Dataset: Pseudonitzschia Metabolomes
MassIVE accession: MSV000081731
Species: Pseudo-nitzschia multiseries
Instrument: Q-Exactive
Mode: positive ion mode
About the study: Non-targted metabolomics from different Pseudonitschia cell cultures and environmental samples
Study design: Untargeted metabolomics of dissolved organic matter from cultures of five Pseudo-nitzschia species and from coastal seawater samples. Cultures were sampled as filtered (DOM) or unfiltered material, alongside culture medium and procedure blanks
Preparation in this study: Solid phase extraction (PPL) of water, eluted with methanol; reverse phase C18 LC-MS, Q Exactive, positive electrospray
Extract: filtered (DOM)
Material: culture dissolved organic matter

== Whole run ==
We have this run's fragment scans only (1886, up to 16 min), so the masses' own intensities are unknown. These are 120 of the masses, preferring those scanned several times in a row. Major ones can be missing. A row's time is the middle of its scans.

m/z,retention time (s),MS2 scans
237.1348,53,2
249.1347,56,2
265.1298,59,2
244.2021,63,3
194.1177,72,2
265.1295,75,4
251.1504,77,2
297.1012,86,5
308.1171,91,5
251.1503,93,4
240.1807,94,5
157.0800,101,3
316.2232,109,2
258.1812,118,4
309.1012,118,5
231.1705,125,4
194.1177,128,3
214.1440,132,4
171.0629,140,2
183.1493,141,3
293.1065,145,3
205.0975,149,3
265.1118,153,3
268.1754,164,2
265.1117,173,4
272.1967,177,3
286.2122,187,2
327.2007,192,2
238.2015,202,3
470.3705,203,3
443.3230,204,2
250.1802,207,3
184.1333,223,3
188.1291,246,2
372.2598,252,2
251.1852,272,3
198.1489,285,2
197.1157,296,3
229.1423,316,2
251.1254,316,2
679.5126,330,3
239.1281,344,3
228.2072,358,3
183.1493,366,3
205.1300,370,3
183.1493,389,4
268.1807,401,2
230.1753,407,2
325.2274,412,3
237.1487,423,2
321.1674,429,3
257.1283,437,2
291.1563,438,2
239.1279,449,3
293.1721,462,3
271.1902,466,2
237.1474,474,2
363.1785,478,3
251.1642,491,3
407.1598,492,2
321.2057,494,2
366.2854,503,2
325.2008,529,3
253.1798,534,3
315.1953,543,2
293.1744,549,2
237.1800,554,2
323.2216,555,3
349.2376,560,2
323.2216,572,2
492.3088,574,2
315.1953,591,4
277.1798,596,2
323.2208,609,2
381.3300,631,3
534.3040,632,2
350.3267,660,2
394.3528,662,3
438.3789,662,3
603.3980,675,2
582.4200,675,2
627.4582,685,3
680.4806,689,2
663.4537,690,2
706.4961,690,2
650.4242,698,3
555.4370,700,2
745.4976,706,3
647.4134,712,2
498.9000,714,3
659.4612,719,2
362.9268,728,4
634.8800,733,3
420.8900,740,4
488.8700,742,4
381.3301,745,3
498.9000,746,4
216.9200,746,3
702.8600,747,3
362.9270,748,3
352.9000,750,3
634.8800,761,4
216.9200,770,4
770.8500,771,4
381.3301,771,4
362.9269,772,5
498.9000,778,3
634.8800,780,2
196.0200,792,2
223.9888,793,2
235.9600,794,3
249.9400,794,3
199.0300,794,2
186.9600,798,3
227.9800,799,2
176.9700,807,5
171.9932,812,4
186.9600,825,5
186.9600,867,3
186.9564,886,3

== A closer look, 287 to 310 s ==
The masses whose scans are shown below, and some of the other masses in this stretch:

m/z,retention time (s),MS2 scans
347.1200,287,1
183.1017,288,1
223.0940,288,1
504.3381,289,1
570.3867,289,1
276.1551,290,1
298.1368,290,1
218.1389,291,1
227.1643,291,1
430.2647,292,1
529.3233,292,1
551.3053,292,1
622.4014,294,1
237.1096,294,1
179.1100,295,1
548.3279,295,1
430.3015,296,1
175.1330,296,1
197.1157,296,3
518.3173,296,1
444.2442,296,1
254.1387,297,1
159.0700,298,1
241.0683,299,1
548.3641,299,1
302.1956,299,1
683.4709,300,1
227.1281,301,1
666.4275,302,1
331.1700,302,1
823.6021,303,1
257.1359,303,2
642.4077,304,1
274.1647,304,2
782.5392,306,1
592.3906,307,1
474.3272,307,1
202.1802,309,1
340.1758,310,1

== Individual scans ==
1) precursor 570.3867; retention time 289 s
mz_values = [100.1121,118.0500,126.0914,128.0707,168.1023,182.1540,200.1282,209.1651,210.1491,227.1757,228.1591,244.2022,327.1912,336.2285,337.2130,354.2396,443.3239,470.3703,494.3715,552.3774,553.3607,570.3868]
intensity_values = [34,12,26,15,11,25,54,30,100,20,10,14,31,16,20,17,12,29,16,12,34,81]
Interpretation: Likely formula C28H51N5O7 ([M+H]+, ion C28H52N5O7+).
Peak assignments: 570.3868 = C28H52N5O7+ precursor; 553.3607 = C28H49N4O7+ (NH3 lost); 552.3774 = C28H50N5O6+ (H2O lost); 494.3715 = C26H48N5O4+ (C2H4O3 lost); 470.3703 = C24H48N5O4+ (C4H4O3 lost); 443.3239 = C22H43N4O5+ (C6H9NO2 lost); 354.2396 = C18H32N3O4+; 337.2130 = C18H29N2O4+; 336.2285 = C18H30N3O3+; 327.1912 = C16H27N2O5+; 244.2022 = C12H26N3O2+; 228.1591 = C12H22NO3+; 227.1757 = C12H23N2O2+; 210.1491 = C12H20NO2+; 209.1651 = C12H21N2O+; 200.1282 = C10H18NO3+; 182.1540 = C11H20NO+; 168.1023 = C9H14NO2+; 128.0707 = C6H10NO2+; 126.0914 = C7H12NO+; 118.0500 = C4H8NO3+; 100.1121 = C6H14N+

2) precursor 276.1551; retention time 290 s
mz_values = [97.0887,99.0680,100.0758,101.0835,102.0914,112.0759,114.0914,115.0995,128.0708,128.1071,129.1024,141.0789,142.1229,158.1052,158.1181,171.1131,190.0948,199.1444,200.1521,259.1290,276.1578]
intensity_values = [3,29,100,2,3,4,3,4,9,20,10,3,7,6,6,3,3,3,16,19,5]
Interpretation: Likely formula C11H21N3O5 ([M+H]+, ion C11H22N3O5+).
Peak assignments: 276.1578 = C11H22N3O5+ precursor; 259.1290 = C11H19N2O5+ (NH3 lost); 158.1181 = C8H16NO2+ (C3H6N2O3 lost); 142.1229 = C8H16NO+ (C3H6N2O4 lost); 129.1024 = C6H13N2O+ (C5H9NO4 lost); 128.1071 = C7H14NO+ (C4H8N2O4 lost); 128.0708 = C6H10NO2+ (C5H12N2O3 lost); 112.0759 = C6H10NO+ (C5H12N2O4 lost); 100.0758 = C5H10NO+ (C6H12N2O4 lost)

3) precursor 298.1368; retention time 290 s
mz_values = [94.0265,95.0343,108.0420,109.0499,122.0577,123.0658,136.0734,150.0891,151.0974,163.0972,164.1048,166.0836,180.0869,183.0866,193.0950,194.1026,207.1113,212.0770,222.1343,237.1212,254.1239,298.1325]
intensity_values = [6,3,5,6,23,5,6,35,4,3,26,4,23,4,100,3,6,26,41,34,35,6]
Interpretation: Comes out with scan 2, and the two masses fit one molecule, C11H21N3O5, as [M+H]+ there and [M+Na]+ here. That would make the ion C11H21N3NaO5+.
Peak assignments: 237.1212 = C10H18N2NaO3+ (CH3NO2 lost); 222.1343 = C9H20NO5+ (C2HN2Na lost); 207.1113 = C9H16N2NaO2+ (C2H5NO3 lost); 193.0950 = C8H14N2NaO2+ (C3H7NO3 lost); 180.0869 = C6H14NO5+ (C5H7N2Na lost); 164.1048 = C8H15NNaO+ (C3H6N2O4 lost); 151.0974 = C6H15O4+ (C5H6N3NaO lost); 150.0891 = C7H13NNaO+ (C4H8N2O4 lost); 136.0734 = C6H11NNaO+ (C5H10N2O4 lost); 123.0658 = C4H11O4+ (C7H10N3NaO lost); 122.0577 = C5H9NNaO+ (C6H12N2O4 lost); 109.0499 = C3H9O4+ (C8H12N3NaO lost); 108.0420 = C4H7NNaO+ (C7H14N2O4 lost); 94.0265 = C3H5NNaO+

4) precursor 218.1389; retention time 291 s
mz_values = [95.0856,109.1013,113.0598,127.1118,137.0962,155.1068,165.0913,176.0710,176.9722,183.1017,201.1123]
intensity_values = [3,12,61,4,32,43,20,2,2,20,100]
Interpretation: Ion formula C10H20NO4+; adduct and structure open.
Peak assignments: 201.1123 = C10H17O4+ (NH3 lost); 183.1017 = C10H15O3+ (H2O + NH3 lost); 165.0913 = C10H13O2+ (2 H2O + NH3 lost); 155.1068 = C9H15O2+ (CH5NO2 lost); 137.0962 = C9H13O+; 113.0598 = C6H9O2+ (C4H11NO2 lost); 109.1013 = C8H13+ (C2H7NO4 lost)

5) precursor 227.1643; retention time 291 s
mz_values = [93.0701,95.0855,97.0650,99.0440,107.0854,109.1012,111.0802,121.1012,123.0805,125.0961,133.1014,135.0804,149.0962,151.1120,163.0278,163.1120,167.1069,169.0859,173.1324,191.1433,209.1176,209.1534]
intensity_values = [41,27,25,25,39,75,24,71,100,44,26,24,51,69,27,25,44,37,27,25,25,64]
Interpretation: Likely formula C13H22O3 ([M+H]+, ion C13H23O3+).
Peak assignments: 209.1534 = C13H21O2+ (H2O lost); 191.1433 = C13H19O+ (2 H2O lost); 173.1324 = C13H17+ (3 H2O lost); 169.0859 = C9H13O3+ (C4H10 lost); 167.1069 = C10H15O2+ (C3H8O lost); 163.1120 = C11H15O+; 151.1120 = C10H15O+ (C3H8O2 lost); 149.0962 = C10H13O+; 133.1014 = C10H13+; 125.0961 = C8H13O+ (C5H10O2 lost); 123.0805 = C8H11O+ (C5H12O2 lost); 121.1012 = C9H13+ (C4H10O3 lost); 111.0802 = C7H11O+ (C6H12O2 lost); 109.1012 = C8H13+ (C5H10O3 lost); 107.0854 = C8H11+ (C5H12O3 lost); 99.0440 = C5H7O2+ (C8H16O lost); 97.0650 = C6H9O+ (C7H14O2 lost); 95.0855 = C7H11+ (C6H12O3 lost); 93.0701 = C7H9+ (C6H14O3 lost)
Possible structures for C13H22O3 [M+H]+ (probability): 6,6-dimethyl-2,5,10-undecanetrione, CC(=O)CCCC(C)(C)C(=O)CCC(C)=O, p=18%; other, p=82%

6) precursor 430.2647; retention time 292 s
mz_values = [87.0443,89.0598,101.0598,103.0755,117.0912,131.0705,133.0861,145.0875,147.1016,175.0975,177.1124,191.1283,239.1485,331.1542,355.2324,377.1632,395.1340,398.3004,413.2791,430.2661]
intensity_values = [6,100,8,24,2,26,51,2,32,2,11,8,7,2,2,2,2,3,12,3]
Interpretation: Likely formula C18H36O10 ([M+NH4]+, ion C18H40NO10+).
Peak assignments: 430.2661 = C18H40NO10+ precursor; 239.1485 = C10H23O6+ (C8H17NO4 lost); 191.1283 = C9H19O4+; 177.1124 = C8H17O4+; 147.1016 = C7H15O3+; 133.0861 = C6H13O3+; 131.0705 = C6H11O3+; 103.0755 = C5H11O2+; 101.0598 = C5H9O2+; 89.0598 = C4H9O2+; 87.0443 = C4H7O2+
Possible structures for C18H36O10 [M+NH4]+ (probability): COC(=O)CCOCCOCCOCCOCCOCCOCCOCCO, p=18%; COCCOCCOCCOCCOCCOCCOCCOCCC(=O)O, p=5%; other, p=77%

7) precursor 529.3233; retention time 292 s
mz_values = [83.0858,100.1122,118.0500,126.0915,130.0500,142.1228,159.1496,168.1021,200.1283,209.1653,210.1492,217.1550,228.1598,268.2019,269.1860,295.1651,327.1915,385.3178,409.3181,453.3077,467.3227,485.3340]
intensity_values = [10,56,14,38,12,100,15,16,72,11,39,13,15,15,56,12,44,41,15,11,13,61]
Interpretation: Likely formula C25H44N4O8 ([M+H]+, ion C25H45N4O8+).
Peak assignments: 485.3340 = C24H45N4O6+ (CO2 lost); 467.3227 = C24H43N4O5+ (CH2O3 lost); 453.3077 = C23H41N4O5+ (C2H4O3 lost); 409.3181 = C22H41N4O3+ (C3H4O5 lost); 385.3178 = C20H41N4O3+ (C5H4O5 lost); 327.1915 = C16H27N2O5+; 295.1651 = C15H23N2O4+; 269.1860 = C14H25N2O3+; 268.2019 = C14H26N3O2+; 228.1598 = C12H22NO3+; 217.1550 = C10H21N2O3+; 210.1492 = C12H20NO2+; 209.1653 = C12H21N2O+; 200.1283 = C10H18NO3+; 168.1021 = C9H14NO2+; 159.1496 = C8H19N2O+; 142.1228 = C8H16NO+; 130.0500 = C5H8NO3+; 126.0915 = C7H12NO+; 118.0500 = C4H8NO3+; 100.1122 = C6H14N+; 83.0858 = C6H11+

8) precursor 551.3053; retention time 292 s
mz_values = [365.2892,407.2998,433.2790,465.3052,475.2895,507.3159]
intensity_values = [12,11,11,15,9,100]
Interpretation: Appears at about the same time as scan 7, and together they fit one molecule, C25H44N4O8, as [M+H]+ there and [M+Na]+ here. That would make the ion C25H44N4NaO8+.
Peak assignments: 507.3159 = C24H44N4NaO6+ (CO2 lost); 475.2895 = C23H40N4NaO5+ (C2H4O3 lost); 465.3052 = C22H42N4NaO5+ (C3H2O3 lost)

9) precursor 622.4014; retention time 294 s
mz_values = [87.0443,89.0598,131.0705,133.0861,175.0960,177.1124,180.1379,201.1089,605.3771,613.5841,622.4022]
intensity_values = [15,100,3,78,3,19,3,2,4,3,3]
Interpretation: Likely formula C27H56O14 ([M+NH4]+, ion C27H60NO14+). Likely class: Organooxygen compounds.
Peak assignments: 622.4022 = C27H60NO14+ precursor; 177.1124 = C8H17O4+; 133.0861 = C6H13O3+; 89.0598 = C4H9O2+; 87.0443 = C4H7O2+

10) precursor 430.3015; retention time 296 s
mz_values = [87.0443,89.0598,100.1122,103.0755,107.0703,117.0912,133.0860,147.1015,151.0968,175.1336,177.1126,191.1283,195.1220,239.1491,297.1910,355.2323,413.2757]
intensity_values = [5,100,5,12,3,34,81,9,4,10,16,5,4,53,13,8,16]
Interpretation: Likely formula C19H40O9 ([M+NH4]+, ion C19H44NO9+). Likely class: Organooxygen compounds.
Peak assignments: 413.2757 = C19H41O9+ (NH3 lost); 355.2323 = C16H35O8+ (C3H9NO lost); 297.1910 = C13H29O7+ (C6H15NO2 lost); 239.1491 = C10H23O6+ (C9H21NO3 lost); 191.1283 = C9H19O4+; 177.1126 = C8H17O4+; 175.1336 = C9H19O3+; 151.0968 = C6H15O4+; 147.1015 = C7H15O3+; 133.0860 = C6H13O3+; 117.0912 = C6H13O2+; 103.0755 = C5H11O2+; 89.0598 = C4H9O2+; 87.0443 = C4H7O2+

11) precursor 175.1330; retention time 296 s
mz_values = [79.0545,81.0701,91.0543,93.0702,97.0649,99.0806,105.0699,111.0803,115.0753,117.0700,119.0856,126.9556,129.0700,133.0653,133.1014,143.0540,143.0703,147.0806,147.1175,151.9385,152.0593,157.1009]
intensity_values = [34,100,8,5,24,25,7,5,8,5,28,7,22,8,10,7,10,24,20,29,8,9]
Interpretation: Likely formula C9H18O3 ([M+H]+, ion C9H19O3+).
Peak assignments: 115.0753 = C6H11O2+ (C3H8O lost); 111.0803 = C7H11O+; 105.0699 = C8H9+; 99.0806 = C6H11O+ (C3H8O2 lost); 97.0649 = C6H9O+; 93.0702 = C7H9+; 91.0543 = C7H7+; 81.0701 = C6H9+; 79.0545 = C6H7+

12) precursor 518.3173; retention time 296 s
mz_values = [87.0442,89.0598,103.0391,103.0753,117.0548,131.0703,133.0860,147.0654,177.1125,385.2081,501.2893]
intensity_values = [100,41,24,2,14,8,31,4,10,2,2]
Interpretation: Likely formula C22H44O12 ([M+NH4]+, ion C22H48NO12+). Likely class: Carboxylic acids and derivatives.
Peak assignments: 177.1125 = C8H17O4+; 133.0860 = C6H13O3+; 131.0703 = C6H11O3+; 117.0548 = C5H9O3+; 103.0391 = C4H7O3+; 89.0598 = C4H9O2+; 87.0442 = C4H7O2+
Possible structures for C22H44O12 [M+NH4]+ (probability): CC(=O)OCCOCCOCCOCCOCCOCCOCCOCCOCCOCCO (in silico), p=21%; COC(=O)CCOCCOCCOCCOCCOCCOCCOCCOCCOCCO, p=3%; other, p=76%

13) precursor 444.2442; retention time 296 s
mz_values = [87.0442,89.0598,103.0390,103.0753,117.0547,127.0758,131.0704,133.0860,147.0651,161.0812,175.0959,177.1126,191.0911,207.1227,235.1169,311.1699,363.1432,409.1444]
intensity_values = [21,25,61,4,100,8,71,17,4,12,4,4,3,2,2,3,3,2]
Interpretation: Likely formula C18H34O11 ([M+NH4]+, ion C18H38NO11+). Likely class: Carboxylic acids and derivatives.
Peak assignments: 177.1126 = C8H17O4+; 161.0812 = C7H13O4+; 133.0860 = C6H13O3+; 131.0704 = C6H11O3+; 127.0758 = C7H11O2+; 117.0547 = C5H9O3+; 103.0390 = C4H7O3+; 89.0598 = C4H9O2+; 87.0442 = C4H7O2+
Possible structures for C18H34O11 [M+NH4]+ (probability): COC(=O)COCCOCCOCCOCCOCCOCCOCC(=O)OC, p=49%; O=C(O)CCOCCOCCOCCOCCOCCOCCOCCC(=O)O, p=15%; COC(=O)CCOCCOCCOCCOCCOCCOCCOCC(=O)O, p=4%; other, p=32%

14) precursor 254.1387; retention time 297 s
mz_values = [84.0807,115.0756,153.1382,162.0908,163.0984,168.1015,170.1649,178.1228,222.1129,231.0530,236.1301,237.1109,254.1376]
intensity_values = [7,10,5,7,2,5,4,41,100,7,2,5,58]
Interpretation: Ion formula C13H20NO4+; adduct and structure open.
Peak assignments: 254.1376 = C13H20NO4+ precursor; 222.1129 = C12H16NO3+ (CH4O lost); 178.1228 = C11H16NO+ (C2H4O3 lost); 168.1015 = C9H14NO2+ (C4H6O2 lost); 162.0908 = C10H12NO+ (C3H8O3 lost); 115.0756 = C6H11O2+ (C7H9NO2 lost); 84.0807 = C5H10N+ (C8H10O4 lost)
Possible structures for C13H19NO4 [M+H]+ (probability): COC(=O)C1C(=O)C(=CN(C)C)C(=O)CC1(C)C, p=21%; dimethyl 1,2,4,6-tetramethyl-4H-pyridine-3,5-dicarboxylate, COC(=O)C1=C(C)N(C)C(C)=C(C(=O)OC)C1C, p=3%; other, p=76%

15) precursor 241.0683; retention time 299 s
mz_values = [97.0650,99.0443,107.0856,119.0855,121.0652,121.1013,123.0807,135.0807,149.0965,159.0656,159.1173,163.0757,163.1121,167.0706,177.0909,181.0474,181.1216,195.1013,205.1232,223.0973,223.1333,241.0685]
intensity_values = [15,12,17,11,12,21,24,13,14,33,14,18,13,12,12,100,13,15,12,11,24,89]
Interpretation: Likely formula C9H14O6 ([M+Na]+, ion C9H14NaO6+).
Peak assignments: 241.0685 = C9H14NaO6+ precursor; 181.0474 = C7H10NaO4+ (C2H4O2 lost); 167.0706 = C9H11O3+; 159.0656 = C7H11O4+ (C2H3NaO2 lost); 123.0807 = C8H11O+ (CH3NaO5 lost); 121.0652 = C8H9O+; 99.0443 = C5H7O2+ (C4H7NaO4 lost); 97.0650 = C6H9O+ (C3H5NaO5 lost)

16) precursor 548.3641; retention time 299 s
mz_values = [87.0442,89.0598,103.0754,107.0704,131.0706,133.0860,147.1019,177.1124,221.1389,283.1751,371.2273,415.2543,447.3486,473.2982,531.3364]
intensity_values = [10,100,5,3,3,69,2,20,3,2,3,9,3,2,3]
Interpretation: Likely formula C24H50O12 ([M+NH4]+, ion C24H54NO12+). Likely class: Organooxygen compounds.
Peak assignments: 415.2543 = C18H39O10+ (C6H15NO2 lost); 177.1124 = C8H17O4+; 133.0860 = C6H13O3+; 103.0754 = C5H11O2+; 89.0598 = C4H9O2+; 87.0442 = C4H7O2+
Possible structures for C24H50O12 [M+NH4]+ (probability): CCOCCOCCOCCOCCOCCOCCOCCOCCOCCOCCOCCO (in silico), p=13%; other, p=87%

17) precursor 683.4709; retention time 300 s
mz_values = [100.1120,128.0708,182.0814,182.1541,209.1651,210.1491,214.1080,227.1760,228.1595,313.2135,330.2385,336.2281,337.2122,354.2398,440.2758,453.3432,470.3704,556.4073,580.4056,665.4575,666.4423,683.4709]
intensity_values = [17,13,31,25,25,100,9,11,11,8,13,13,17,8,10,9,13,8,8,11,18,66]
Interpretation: Best ion formula, uncertain: C34H63N6O8+. A better scan would help confirm this.
Peak assignments: 683.4709 = C34H63N6O8+ precursor; 666.4423 = C34H60N5O8+ (NH3 lost); 580.4056 = C30H54N5O6+ (C4H9NO2 lost); 556.4073 = C28H54N5O6+ (C6H9NO2 lost); 470.3704 = C24H48N5O4+; 440.2758 = C22H38N3O6+; 354.2398 = C18H32N3O4+; 337.2122 = C18H29N2O4+; 336.2281 = C18H30N3O3+; 330.2385 = C16H32N3O4+; 228.1595 = C12H22NO3+; 227.1760 = C12H23N2O2+; 210.1491 = C12H20NO2+; 209.1651 = C12H21N2O+; 182.1541 = C11H20NO+; 182.0814 = C9H12NO3+; 128.0708 = C6H10NO2+; 100.1120 = C6H14N+

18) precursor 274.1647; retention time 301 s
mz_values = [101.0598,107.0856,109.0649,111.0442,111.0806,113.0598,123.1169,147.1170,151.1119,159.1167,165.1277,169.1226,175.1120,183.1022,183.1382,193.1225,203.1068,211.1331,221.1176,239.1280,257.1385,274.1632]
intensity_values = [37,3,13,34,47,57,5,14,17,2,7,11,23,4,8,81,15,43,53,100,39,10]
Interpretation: Likely formula C13H20O5 ([M+NH4]+, ion C13H24NO5+).
Peak assignments: 274.1632 = C13H24NO5+ precursor; 257.1385 = C13H21O5+ (NH3 lost); 239.1280 = C13H19O4+ (H2O + NH3 lost); 221.1176 = C13H17O3+ (2 H2O + NH3 lost); 211.1331 = C12H19O3+ (CH5NO2 lost); 203.1068 = C13H15O2+; 193.1225 = C12H17O2+; 183.1382 = C11H19O2+ (C2H5NO3 lost); 183.1022 = C10H15O3+ (C3H9NO2 lost); 175.1120 = C12H15O+; 169.1226 = C10H17O2+ (C3H7NO3 lost); 165.1277 = C11H17O+ (C2H7NO4 lost); 151.1119 = C10H15O+ (C3H9NO4 lost); 147.1170 = C11H15+; 123.1169 = C9H15+ (C4H9NO5 lost); 113.0598 = C6H9O2+ (C7H15NO3 lost); 111.0806 = C7H11O+ (C6H13NO4 lost); 111.0442 = C6H7O2+ (C7H17NO3 lost); 109.0649 = C7H9O+ (C6H15NO4 lost); 101.0598 = C5H9O2+ (C8H15NO3 lost)
Possible structures for C13H20O5 [M+NH4]+ (probability): CC1CC(C)(C2OC(=O)C(C)C(O)C2C)OC1=O, p=37%; CC(=O)C1(C)CC2(O)CC(C)(C(C)=O)OC2(C)O1, p=8%; other, p=55%

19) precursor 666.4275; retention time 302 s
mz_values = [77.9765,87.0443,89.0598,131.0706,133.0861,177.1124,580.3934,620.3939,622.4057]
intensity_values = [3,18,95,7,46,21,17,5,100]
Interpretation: Likely formula C29H60O15 ([M+NH4]+, ion C29H64NO15+). Likely class: Organooxygen compounds.
Peak assignments: 177.1124 = C8H17O4+; 133.0861 = C6H13O3+; 131.0706 = C6H11O3+; 89.0598 = C4H9O2+; 87.0443 = C4H7O2+
Possible structures for C29H60O15 [M+NH4]+ (probability): COCCOCCOCCOCCOCCOCCOCCOCCOCCOCCOCCOCCOCCOCCO, p=16%; OCCOCCOCCOCCOCCOCCOCCCOCCOCCOCCOCCOCCOCCOCCO (in silico), p=6%; other, p=78%

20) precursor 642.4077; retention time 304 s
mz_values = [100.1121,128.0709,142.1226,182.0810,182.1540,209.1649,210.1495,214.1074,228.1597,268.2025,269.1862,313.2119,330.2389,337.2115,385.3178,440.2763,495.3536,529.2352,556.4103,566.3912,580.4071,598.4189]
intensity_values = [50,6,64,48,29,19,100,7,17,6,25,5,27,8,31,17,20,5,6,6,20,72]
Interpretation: Likely formula C31H55N5O9 ([M+H]+, ion C31H56N5O9+). Likely class: Carboxylic acids and derivatives.
Peak assignments: 598.4189 = C30H56N5O7+ (CO2 lost); 580.4071 = C30H54N5O6+ (CH2O3 lost); 566.3912 = C29H52N5O6+ (C2H4O3 lost); 440.2763 = C22H38N3O6+; 385.3178 = C20H41N4O3+; 330.2389 = C16H32N3O4+; 313.2119 = C16H29N2O4+; 269.1862 = C14H25N2O3+; 268.2025 = C14H26N3O2+; 228.1597 = C12H22NO3+; 214.1074 = C10H16NO4+; 210.1495 = C12H20NO2+; 209.1649 = C12H21N2O+; 182.1540 = C11H20NO+; 182.0810 = C9H12NO3+; 142.1226 = C8H16NO+; 128.0709 = C6H10NO2+; 100.1121 = C6H14N+

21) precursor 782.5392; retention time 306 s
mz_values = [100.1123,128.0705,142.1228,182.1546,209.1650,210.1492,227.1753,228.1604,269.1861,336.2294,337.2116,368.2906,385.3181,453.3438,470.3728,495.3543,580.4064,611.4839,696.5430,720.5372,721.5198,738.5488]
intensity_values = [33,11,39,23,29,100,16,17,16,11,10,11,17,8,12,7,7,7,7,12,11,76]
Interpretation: Losses from the precursor: CO2 to 738.5488. By mass alone: 142.1228 C8H16NO+, 128.0705 C6H10NO2+, 100.1123 C6H14N+. Formula: undetermined. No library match.

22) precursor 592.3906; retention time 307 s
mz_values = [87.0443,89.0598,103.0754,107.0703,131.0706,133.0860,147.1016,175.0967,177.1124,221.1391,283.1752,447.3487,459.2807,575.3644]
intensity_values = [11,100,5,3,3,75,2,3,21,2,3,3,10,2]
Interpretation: [M+NH4]+ of C26H54O13; a weak lead is OCCOCCOCCOCCOCCOCCCCOCCOCCOCCOCCOCCOCCO or something close to it. Likely class: Organooxygen compounds.
Peak assignments: 459.2807 = C20H43O11+ (C6H15NO2 lost); 177.1124 = C8H17O4+; 133.0860 = C6H13O3+; 103.0754 = C5H11O2+; 89.0598 = C4H9O2+; 87.0443 = C4H7O2+

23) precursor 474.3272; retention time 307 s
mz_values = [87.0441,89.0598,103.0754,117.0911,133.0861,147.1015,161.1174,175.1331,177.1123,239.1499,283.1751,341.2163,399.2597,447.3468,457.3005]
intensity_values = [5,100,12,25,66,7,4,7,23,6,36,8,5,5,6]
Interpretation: Likely formula C21H44O10 ([M+NH4]+, ion C21H48NO10+). Likely class: Organooxygen compounds.
Peak assignments: 457.3005 = C21H45O10+ (NH3 lost); 399.2597 = C18H39O9+ (C3H9NO lost); 341.2163 = C15H33O8+ (C6H15NO2 lost); 283.1751 = C12H27O7+ (C9H21NO3 lost); 239.1499 = C10H23O6+; 177.1123 = C8H17O4+; 175.1331 = C9H19O3+; 161.1174 = C8H17O3+; 147.1015 = C7H15O3+; 133.0861 = C6H13O3+; 117.0911 = C6H13O2+; 103.0754 = C5H11O2+; 89.0598 = C4H9O2+; 87.0441 = C4H7O2+
Possible structures for C21H44O10 [M+NH4]+ (probability): CC(CO)OCC(C)OCC(C)OCCOCCOCCOCCOCCOCCO (in silico), p=15%; CC(O)COC(C)COC(C)COCCOCCOCCOCCOCCOCCO (in silico), p=4%; other, p=81%

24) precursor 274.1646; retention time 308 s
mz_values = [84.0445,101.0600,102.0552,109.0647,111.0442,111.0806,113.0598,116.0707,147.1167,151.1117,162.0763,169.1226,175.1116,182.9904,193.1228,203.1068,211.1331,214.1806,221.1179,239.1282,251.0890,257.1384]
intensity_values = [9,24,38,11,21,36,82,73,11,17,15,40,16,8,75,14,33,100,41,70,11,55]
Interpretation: Ion formula C13H24NO5+; adduct and structure open.
Peak assignments: 257.1384 = C13H21O5+ (NH3 lost); 239.1282 = C13H19O4+ (H2O + NH3 lost); 221.1179 = C13H17O3+ (2 H2O + NH3 lost); 211.1331 = C12H19O3+ (CH5NO2 lost); 203.1068 = C13H15O2+; 193.1228 = C12H17O2+; 175.1116 = C12H15O+; 169.1226 = C10H17O2+ (C3H7NO3 lost); 162.0763 = C6H12NO4+ (C7H12O lost); 151.1117 = C10H15O+ (C3H9NO4 lost); 147.1167 = C11H15+; 113.0598 = C6H9O2+ (C7H15NO3 lost); 111.0806 = C7H11O+ (C6H13NO4 lost); 111.0442 = C6H7O2+ (C7H17NO3 lost); 109.0647 = C7H9O+ (C6H15NO4 lost); 101.0600 = C5H9O2+ (C8H15NO3 lost)

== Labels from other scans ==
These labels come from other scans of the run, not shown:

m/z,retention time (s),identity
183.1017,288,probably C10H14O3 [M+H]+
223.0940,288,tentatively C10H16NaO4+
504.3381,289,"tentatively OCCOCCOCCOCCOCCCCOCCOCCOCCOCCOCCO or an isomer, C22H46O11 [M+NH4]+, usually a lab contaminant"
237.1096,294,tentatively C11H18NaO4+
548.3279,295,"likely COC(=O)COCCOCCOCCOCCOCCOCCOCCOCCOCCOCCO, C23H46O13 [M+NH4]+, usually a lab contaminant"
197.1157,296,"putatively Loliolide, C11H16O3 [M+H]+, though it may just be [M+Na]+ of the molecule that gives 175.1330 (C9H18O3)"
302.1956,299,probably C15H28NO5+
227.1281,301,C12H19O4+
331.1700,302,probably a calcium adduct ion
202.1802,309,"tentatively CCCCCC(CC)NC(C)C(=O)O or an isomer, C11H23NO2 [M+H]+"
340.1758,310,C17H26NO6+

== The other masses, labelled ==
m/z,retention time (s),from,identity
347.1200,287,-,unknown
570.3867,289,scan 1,probably C28H51N5O7 [M+H]+
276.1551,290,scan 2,probably C11H21N3O5 [M+H]+
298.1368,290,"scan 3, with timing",probably [M+Na]+ of the molecule that gives 276.1551 (C11H21N3O5)
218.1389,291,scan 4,C10H20NO4+
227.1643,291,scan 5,probably C13H22O3 [M+H]+
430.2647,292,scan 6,probably C18H36O10 [M+NH4]+
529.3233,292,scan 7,probably C25H44N4O8 [M+H]+
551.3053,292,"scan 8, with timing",probably [M+Na]+ of the molecule that gives 529.3233 (C25H44N4O8)
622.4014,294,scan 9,"probably C27H56O14 [M+NH4]+, in a PEG-type series, so probably a contaminant"
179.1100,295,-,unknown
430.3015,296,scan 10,"probably C19H40O9 [M+NH4]+, in a PEG-type series, so probably a contaminant"
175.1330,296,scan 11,probably C9H18O3 [M+H]+
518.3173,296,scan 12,probably C22H44O12 [M+NH4]+
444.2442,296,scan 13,probably C18H34O11 [M+NH4]+
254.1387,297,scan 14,C13H20NO4+
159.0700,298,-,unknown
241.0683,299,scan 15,probably C9H14O6 [M+Na]+
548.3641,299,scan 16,"probably C24H50O12 [M+NH4]+, in a PEG-type series, so probably a contaminant"
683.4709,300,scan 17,tentatively C34H63N6O8+
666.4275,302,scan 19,"probably C29H60O15 [M+NH4]+, in a PEG-type series, so probably a contaminant"
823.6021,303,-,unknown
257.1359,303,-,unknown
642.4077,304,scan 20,probably C31H55N5O9 [M+H]+
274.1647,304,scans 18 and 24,probably C13H20O5 [M+NH4]+
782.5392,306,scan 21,unknown
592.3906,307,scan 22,"tentatively OCCOCCOCCOCCOCCOCCCCOCCOCCOCCOCCOCCOCCO or an isomer, C26H54O13 [M+NH4]+, usually a lab contaminant"
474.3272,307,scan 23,"probably C21H44O10 [M+NH4]+, in a PEG-type series, so probably a contaminant"

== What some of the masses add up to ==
- At 290 s, 2 masses probably come from one molecule, C11H21N3O5: 276.1551 [M+H]+ and 298.1368 [M+Na]+.
- At 292 s, 2 masses probably come from one molecule, C25H44N4O8: 529.3233 [M+H]+ and 551.3053 [M+Na]+.